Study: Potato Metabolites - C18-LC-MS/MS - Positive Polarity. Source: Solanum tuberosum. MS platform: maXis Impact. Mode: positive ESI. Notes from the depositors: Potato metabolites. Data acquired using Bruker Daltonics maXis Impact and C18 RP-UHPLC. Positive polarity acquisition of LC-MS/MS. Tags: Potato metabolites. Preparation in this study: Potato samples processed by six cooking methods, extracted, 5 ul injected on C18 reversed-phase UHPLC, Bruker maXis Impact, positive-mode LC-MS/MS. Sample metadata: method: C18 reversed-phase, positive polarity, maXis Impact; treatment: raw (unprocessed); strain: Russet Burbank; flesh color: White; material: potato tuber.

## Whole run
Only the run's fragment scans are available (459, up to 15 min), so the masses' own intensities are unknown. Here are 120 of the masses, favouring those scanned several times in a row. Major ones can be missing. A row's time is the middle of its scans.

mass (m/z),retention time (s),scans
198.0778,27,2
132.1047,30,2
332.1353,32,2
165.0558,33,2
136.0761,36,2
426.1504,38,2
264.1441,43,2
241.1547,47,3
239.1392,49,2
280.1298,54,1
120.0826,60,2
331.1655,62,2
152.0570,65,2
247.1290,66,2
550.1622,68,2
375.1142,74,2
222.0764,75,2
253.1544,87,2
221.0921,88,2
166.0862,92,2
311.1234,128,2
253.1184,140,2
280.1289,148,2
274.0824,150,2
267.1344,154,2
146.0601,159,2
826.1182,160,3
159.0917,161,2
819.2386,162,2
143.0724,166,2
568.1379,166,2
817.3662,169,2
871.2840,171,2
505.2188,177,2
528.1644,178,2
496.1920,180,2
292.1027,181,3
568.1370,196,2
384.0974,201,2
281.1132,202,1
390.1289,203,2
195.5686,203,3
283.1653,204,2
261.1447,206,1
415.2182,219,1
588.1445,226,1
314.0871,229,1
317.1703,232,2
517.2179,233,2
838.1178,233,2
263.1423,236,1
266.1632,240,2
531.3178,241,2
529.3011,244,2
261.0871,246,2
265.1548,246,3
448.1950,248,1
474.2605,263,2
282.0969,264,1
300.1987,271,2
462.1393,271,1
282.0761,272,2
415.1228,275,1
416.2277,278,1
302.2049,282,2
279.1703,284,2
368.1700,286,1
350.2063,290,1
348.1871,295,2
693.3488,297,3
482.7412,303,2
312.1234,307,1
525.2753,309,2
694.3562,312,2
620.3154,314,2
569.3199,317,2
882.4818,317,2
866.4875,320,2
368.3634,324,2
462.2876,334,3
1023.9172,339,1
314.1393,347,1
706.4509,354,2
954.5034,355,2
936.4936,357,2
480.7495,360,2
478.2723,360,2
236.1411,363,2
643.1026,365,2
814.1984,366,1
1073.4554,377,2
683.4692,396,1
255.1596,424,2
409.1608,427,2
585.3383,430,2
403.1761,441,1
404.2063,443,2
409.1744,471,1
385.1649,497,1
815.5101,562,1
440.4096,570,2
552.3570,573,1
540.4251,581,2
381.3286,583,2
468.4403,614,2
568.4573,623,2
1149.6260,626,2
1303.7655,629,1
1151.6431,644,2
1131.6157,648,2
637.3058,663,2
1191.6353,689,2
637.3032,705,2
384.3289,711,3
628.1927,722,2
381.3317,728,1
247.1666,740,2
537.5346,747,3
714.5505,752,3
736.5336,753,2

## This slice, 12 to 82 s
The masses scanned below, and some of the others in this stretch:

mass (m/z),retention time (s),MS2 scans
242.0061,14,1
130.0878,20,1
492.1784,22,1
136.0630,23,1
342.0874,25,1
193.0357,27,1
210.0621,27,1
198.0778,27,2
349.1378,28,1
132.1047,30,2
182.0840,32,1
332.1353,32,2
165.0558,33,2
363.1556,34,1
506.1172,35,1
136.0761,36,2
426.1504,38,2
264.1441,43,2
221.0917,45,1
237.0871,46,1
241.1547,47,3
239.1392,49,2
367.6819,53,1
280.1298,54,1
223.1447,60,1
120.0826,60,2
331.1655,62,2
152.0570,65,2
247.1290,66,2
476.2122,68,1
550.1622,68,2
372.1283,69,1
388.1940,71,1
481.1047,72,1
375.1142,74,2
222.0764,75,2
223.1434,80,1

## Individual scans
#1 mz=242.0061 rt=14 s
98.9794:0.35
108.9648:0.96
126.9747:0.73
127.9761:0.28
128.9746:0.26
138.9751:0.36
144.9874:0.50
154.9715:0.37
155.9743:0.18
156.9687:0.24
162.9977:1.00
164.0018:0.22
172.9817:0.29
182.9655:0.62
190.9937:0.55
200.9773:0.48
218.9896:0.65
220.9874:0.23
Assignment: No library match. No confident formula.

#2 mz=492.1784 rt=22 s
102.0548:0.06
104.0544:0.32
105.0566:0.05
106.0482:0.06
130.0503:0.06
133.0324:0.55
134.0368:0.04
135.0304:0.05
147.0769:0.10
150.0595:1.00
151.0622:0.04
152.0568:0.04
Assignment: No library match. No confident formula. By mass alone: 130.0503 C5H8NO3+, 102.0548 C4H8NO2+.

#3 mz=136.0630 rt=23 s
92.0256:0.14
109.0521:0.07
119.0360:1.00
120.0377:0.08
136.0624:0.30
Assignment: Best ion formula, uncertain: C3H11N3OP+. Possibly formed in the source.
Peak formulas, by exact mass:
- 136.0624 = precursor
- 119.0360 = C3H8N2OP+
- 109.0521 = C2H10N2OP+
- 92.0256 = C2H7NOP+

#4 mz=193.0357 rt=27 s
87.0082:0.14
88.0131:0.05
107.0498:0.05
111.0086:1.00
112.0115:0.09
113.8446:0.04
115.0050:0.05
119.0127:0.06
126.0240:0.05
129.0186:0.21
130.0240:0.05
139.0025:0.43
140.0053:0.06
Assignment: Likely Citric acid, O=C(O)CC(O)(CC(=O)O)C(=O)O (C6H8O7, [M+H]+). A better scan would help confirm this.
Peak formulas, by exact mass:
- 129.0186 = C5H5O4+
- 111.0086 = C5H3O3+
- 87.0082 = C3H3O3+
Chance of each structure for C6H8O7 [M+H]+:
- Citric acid, O=C(O)CC(O)(CC(=O)O)C(=O)O, p=0.78
- not listed, p=0.22

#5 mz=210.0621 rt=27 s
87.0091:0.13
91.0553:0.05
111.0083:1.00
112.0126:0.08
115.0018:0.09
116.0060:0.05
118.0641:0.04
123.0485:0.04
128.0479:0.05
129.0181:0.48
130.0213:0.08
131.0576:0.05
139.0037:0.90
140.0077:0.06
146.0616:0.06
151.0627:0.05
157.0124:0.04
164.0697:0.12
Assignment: Comes out with scan 4, and the two masses fit one molecule, C6H8O7, as [M+H]+ there and [M+NH4]+ here. Likely Citric acid, O=C(O)CC(O)(CC(=O)O)C(=O)O (C6H8O7, [M+NH4]+). A better scan would help confirm this.
Peak formulas, by exact mass:
- 157.0124 = C6H5O5+
- 129.0181 = C5H5O4+
- 115.0018 = C4H3O4+
- 111.0083 = C5H3O3+
Chance of each structure for C6H8O7 [M+NH4]+:
- Citric acid, O=C(O)CC(O)(CC(=O)O)C(=O)O, p=0.72
- 2-(dioxiran-3-ylmethyl)-2-hydroxybutanedioic acid, O=C(O)CC(O)(CC1OO1)C(=O)O, p=0.04
- 2-[(3R)-3,5,5-trihydroxy-2-oxooxolan-3-yl]acetic acid, O=C(O)CC1(O)CC(O)(O)OC1=O, p=0.03
- 2-(1-hydroperoxyethenyl)-2-hydroxybutanedioic acid, C=C(OO)C(O)(CC(=O)O)C(=O)O, p=0.03
- not listed, p=0.18

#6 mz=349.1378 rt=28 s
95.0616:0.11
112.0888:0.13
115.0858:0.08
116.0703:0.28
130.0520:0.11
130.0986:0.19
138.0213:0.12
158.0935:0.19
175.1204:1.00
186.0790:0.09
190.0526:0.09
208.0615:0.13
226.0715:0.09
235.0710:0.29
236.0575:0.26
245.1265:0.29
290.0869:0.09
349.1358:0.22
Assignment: C12H21N4O8+; most likely C12H20N4O8 as [M+H]+. No structure assigned. Likely class: Carboxylic acids and derivatives.
Peak formulas, by exact mass:
- 349.1358 = precursor
- 290.0869 = C11H16NO8+
- 235.0710 = C11H11N2O4+
- 226.0715 = C10H12NO5+
- 208.0615 = C10H10NO4+
- 130.0520 = C8H6N2+•
- 116.0703 = C5H10NO2+
- 115.0858 = C5H11N2O+
Chance of each structure for C12H20N4O8 [M+H]+:
- N=C(N)NCCCC(NC(=O)C(O)(CC(=O)O)CC(=O)O)C(=O)O, p=0.26
- N2-(2-Carboxymethyl-2-hydroxysuccinoyl)arginine, COC(=O)C(O)(CC(=O)O)C(=O)NC(CCCNC(=N)N)C(=O)O, p=0.06
- not listed, p=0.68

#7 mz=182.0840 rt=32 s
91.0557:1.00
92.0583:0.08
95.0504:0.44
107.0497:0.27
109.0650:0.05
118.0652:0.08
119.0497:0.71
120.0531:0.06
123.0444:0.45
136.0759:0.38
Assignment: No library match. No confident formula.

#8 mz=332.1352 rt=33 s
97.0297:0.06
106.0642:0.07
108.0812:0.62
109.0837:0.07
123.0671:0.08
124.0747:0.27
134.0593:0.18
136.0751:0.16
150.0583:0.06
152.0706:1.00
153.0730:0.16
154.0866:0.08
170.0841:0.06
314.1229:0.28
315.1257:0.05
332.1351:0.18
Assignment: [M+H]+ of C14H21NO8; a weak lead is Pyridoxine + O-Hex, Cc1ncc(COC2OC(CO)C(O)C(O)C2O)c(CO)c1O or something close to it.
Peak formulas, by exact mass:
- 332.1351 = precursor
- 314.1229 = C14H20NO7+
- 154.0866 = C8H12NO2+
- 152.0706 = C8H10NO2+
- 136.0751 = C8H10NO+
- 134.0593 = C8H8NO+
- 124.0747 = C7H10NO+
- 108.0812 = C7H10N+
- 106.0642 = C7H8N+
Chance of each structure for C14H21NO8 [M+H]+:
- Pyridoxine + O-Hex, Cc1ncc(COC2OC(CO)C(O)C(O)C2O)c(CO)c1O, p=0.23
- Cc1ncc(COCC2OC(O)C(O)C(O)C2O)c(CO)c1O, p=0.06
- Cc1ncc(COC2(CO)OC(CO)C(O)C2O)c(CO)c1O, p=0.04
- not listed, p=0.67

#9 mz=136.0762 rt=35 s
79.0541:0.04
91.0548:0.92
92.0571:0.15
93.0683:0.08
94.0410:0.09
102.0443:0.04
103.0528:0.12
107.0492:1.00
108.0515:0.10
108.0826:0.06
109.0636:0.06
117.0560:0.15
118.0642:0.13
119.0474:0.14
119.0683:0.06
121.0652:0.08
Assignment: Composition C8H10NO+; not identified further. A better scan would help confirm this.
Peak formulas, by exact mass:
- 118.0642 = C8H8N+
- 107.0492 = C7H7O+
- 91.0548 = C7H7+
- 79.0541 = C6H7+

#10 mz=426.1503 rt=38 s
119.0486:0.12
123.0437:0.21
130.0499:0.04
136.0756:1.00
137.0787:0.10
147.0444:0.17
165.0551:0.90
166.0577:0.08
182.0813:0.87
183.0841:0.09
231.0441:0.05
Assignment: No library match. Formula candidates: C18H24N3O9+, score 0.22.

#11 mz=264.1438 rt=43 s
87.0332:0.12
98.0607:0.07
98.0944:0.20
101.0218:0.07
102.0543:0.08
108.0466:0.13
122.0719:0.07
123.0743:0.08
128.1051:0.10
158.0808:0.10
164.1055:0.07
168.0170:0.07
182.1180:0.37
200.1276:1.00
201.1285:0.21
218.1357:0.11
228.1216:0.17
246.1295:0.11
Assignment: Composition C11H22NO6+; not identified further. A better scan would help confirm this.
Peak formulas, by exact mass:
- 228.1216 = C11H18NO4+
- 200.1276 = C10H18NO3+
- 182.1180 = C10H16NO2+
- 158.0808 = C7H12NO3+
- 102.0543 = C4H8NO2+
- 98.0607 = C5H8NO+

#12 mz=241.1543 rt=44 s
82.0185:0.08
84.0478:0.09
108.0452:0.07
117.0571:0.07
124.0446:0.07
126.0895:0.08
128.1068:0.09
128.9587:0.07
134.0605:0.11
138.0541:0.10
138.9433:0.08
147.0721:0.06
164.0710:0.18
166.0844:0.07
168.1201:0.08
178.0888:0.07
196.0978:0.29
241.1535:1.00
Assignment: Best ion formula, uncertain: C12H21N2O3+. A better scan would help confirm this.

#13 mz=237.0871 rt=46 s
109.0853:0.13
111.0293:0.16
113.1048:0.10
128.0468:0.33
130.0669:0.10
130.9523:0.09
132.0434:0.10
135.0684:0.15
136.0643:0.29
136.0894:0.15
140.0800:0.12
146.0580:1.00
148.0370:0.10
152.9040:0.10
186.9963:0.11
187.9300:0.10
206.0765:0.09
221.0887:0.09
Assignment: Best ion formula, uncertain: C11H13N2O4+.
Peak formulas, by exact mass:
- 135.0684 = C8H9NO+•
- 132.0434 = C8H6NO+
Chance of each structure for C11H12N2O4 [M+H]+:
- Formylkynurenine, NC(CC(=O)c1ccccc1NC=O)C(=O)O, p=0.25
- 4-(2-aminophenyl)-2-formamido-4-oxobutanoic acid, Nc1ccccc1C(=O)CC(NC=O)C(=O)O, p=0.07
- not listed, p=0.68

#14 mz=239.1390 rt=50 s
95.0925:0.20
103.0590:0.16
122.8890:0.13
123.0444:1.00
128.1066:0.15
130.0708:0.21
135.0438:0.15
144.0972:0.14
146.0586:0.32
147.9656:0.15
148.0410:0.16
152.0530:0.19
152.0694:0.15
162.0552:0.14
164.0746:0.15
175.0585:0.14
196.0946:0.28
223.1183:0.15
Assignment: C12H19N2O3+; most likely C12H18N2O3 as [M+H]+. No structure assigned. Much of the strong signal is not assigned to this ion.

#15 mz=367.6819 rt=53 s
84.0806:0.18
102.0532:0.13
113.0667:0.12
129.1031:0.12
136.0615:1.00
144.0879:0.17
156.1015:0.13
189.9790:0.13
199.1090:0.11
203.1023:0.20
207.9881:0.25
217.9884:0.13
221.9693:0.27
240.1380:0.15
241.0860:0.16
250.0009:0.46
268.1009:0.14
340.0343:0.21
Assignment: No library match. No confident formula. By mass alone: 129.1031 C6H13N2O+, 84.0806 C5H10N+.

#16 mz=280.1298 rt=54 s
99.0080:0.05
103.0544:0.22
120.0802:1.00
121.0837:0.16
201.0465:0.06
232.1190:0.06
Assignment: Best ion formula, uncertain: C13H18N3O4+. A better scan would help confirm this.
Peak formulas, by exact mass:
- 120.0802 = C8H10N+
- 103.0544 = C8H7+
- 99.0080 = C4H3O3+

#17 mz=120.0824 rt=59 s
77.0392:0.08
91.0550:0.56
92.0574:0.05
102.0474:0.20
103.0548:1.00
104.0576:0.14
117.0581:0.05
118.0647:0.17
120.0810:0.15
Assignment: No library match. No confident formula. Mass differences fit NH3 to 103.0548. By mass alone: 103.0548 C8H7+, 91.0550 C7H7+, 77.0392 C6H5+.

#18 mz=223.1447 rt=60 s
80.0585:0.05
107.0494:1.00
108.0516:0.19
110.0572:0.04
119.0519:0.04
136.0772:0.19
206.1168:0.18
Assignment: Composition C12H19N2O2+; not identified further. A better scan would help confirm this.
Peak formulas, by exact mass:
- 206.1168 = C12H16NO2+
- 107.0494 = C7H7O+

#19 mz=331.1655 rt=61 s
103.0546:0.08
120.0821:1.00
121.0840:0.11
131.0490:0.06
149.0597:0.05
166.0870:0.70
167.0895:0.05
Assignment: Composition C18H23N2O4+; not identified further.

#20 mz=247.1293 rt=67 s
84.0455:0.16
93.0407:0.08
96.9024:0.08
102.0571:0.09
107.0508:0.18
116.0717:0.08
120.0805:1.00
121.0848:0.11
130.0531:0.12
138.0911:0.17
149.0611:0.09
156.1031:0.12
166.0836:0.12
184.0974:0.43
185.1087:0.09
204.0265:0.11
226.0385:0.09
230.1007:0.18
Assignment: Best ion formula, uncertain: C10H19N2O5+. A better scan would help confirm this.
Peak formulas, by exact mass:
- 230.1007 = C10H16NO5+
- 184.0974 = C9H14NO3+
- 138.0911 = C8H12NO+
- 130.0531 = C8H6N2+•
- 120.0805 = C8H10N+
Chance of each structure for C10H18N2O5 [M+H]+:
- gamma-glutamylvaline, CC(C)C(NC(=O)CCC(N)C(=O)O)C(=O)O, p=0.17
- 2-amino-5-[[(1S)-1-carboxybutyl]amino]-5-oxopentanoic acid, CCCC(NC(=O)CCC(N)C(=O)O)C(=O)O, p=0.13
- not listed, p=0.70

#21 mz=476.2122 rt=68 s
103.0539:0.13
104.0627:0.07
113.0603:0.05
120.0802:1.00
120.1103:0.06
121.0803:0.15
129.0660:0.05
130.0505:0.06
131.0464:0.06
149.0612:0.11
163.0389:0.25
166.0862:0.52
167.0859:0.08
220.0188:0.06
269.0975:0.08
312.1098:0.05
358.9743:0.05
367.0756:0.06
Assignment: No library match. No confident formula. By mass alone: 130.0505 C5H8NO3+, 120.0802 C8H10N+, 113.0603 C6H9O2+, 103.0539 C8H7+.

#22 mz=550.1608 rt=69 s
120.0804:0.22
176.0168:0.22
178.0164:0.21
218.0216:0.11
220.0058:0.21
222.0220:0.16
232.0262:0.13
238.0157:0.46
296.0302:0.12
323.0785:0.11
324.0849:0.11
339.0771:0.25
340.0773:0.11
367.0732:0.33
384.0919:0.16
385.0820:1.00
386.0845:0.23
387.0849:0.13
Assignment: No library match. Formula candidates: C22H32NO13S+, score 0.19. By mass alone: 120.0804 C8H10N+.

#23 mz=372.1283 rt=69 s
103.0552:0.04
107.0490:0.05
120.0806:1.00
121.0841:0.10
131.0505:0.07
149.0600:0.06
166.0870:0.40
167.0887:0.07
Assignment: C16H22NO9+; most likely C16H21NO9 as [M+H]+. No structure assigned. Likely class: Carboxylic acids and derivatives.
Peak formulas, by exact mass:
- 166.0870 = C9H12NO2+
- 149.0600 = C9H9O2+
- 120.0806 = C8H10N+
- 107.0490 = C7H7O+
- 103.0552 = C8H7+
Chance of each structure for C16H21NO9 [M+H]+:
- O=C(NC(Cc1ccccc1)C(=O)O)OC1OC(CO)C(O)C(O)C1O, p=0.15
- not listed, p=0.85

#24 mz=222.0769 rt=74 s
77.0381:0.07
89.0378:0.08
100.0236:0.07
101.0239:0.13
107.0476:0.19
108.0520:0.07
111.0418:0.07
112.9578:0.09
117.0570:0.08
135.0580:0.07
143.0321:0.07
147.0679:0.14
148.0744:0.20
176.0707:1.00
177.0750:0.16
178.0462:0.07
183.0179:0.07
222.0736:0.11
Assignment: C11H12NO4+; most likely C11H11NO4 as [M+H]+. No structure assigned.
Peak formulas, by exact mass:
- 222.0736 = precursor
- 176.0707 = C10H10NO2+
- 147.0679 = C9H9NO+•
- 101.0239 = C4H5O3+
- 89.0378 = C7H5+
- 77.0381 = C6H5+

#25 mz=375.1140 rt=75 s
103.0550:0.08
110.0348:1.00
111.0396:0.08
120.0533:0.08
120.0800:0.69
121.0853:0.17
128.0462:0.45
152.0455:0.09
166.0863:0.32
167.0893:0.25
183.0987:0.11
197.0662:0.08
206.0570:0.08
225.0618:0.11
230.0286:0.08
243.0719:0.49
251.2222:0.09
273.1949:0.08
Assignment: Likely Nc1c(C(=O)NC(CC(=O)O)C(=O)O)ncn1C1OC(CO)C(O)C1O (C13H18N4O9, [M+H]+).
Peak formulas, by exact mass:
- 243.0719 = C8H11N4O5+ (piece *n1cnc(C(=O)NC(CC(=O)O)C(=O)O)c1N)
- 230.0286 = C8H8NO7+
- 166.0863 = C9H12NO2+
- 152.0455 = C6H6N3O2+
- 128.0462 = C4H6N3O2+
- 120.0800 = C8H10N+
- 110.0348 = C4H4N3O+
- 103.0550 = C8H7+
Chance of each structure for C13H18N4O9 [M+H]+:
- Nc1c(C(=O)NC(CC(=O)O)C(=O)O)ncn1C1OC(CO)C(O)C1O, p=0.71
- not listed, p=0.29

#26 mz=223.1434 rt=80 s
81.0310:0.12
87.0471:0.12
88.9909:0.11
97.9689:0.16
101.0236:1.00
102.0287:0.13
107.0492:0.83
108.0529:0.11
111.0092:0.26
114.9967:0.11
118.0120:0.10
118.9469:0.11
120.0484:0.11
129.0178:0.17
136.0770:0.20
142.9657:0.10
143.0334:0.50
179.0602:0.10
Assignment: Composition C12H19N2O2+; not identified further. A better scan would help confirm this. Much of the strong signal is not assigned to this ion.

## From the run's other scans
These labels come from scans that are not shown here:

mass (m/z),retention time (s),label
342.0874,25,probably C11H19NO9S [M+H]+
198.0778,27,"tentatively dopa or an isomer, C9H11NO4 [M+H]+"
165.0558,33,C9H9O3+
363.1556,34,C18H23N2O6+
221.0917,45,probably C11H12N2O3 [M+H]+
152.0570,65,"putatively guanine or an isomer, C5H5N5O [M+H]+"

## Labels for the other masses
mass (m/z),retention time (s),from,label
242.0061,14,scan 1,no label
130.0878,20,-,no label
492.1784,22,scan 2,no label
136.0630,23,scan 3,tentatively C3H11N3OP+
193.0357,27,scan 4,"likely Citric acid, C6H8O7 [M+H]+"
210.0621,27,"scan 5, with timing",probably [M+NH4]+ of the molecule that gives 193.0357 (likely Citric acid)
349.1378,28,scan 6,probably C12H20N4O8 [M+H]+
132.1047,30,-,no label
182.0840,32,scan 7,no label
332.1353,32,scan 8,"tentatively Pyridoxine + O-Hex or an isomer, C14H21NO8 [M+H]+"
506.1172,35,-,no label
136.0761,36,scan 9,probably C8H10NO+
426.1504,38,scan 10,no label
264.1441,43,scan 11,probably C11H22NO6+
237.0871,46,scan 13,tentatively C11H13N2O4+
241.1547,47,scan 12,tentatively C12H21N2O3+
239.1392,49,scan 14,probably C12H18N2O3 [M+H]+ (the spectrum may be mixed)
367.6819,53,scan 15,no label
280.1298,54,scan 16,tentatively C13H18N3O4+
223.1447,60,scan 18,probably C12H19N2O2+
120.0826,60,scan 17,no label
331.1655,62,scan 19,probably C18H23N2O4+
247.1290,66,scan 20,tentatively C10H19N2O5+
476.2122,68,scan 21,no label
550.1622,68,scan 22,no label
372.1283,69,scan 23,probably C16H21NO9 [M+H]+
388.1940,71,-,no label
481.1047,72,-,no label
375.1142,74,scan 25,"likely Nc1c(C(=O)NC(CC(=O)O)C(=O)O)ncn1C1OC(CO)C(O)C1O, C13H18N4O9 [M+H]+"
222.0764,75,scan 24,probably C11H11NO4 [M+H]+
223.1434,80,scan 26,probably C12H19N2O2+ (the spectrum may be mixed)

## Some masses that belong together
- At 27 s, 2 masses probably come from one molecule, likely Citric acid (C6H8O7): 193.0357 [M+H]+ and 210.0621 [M+NH4]+.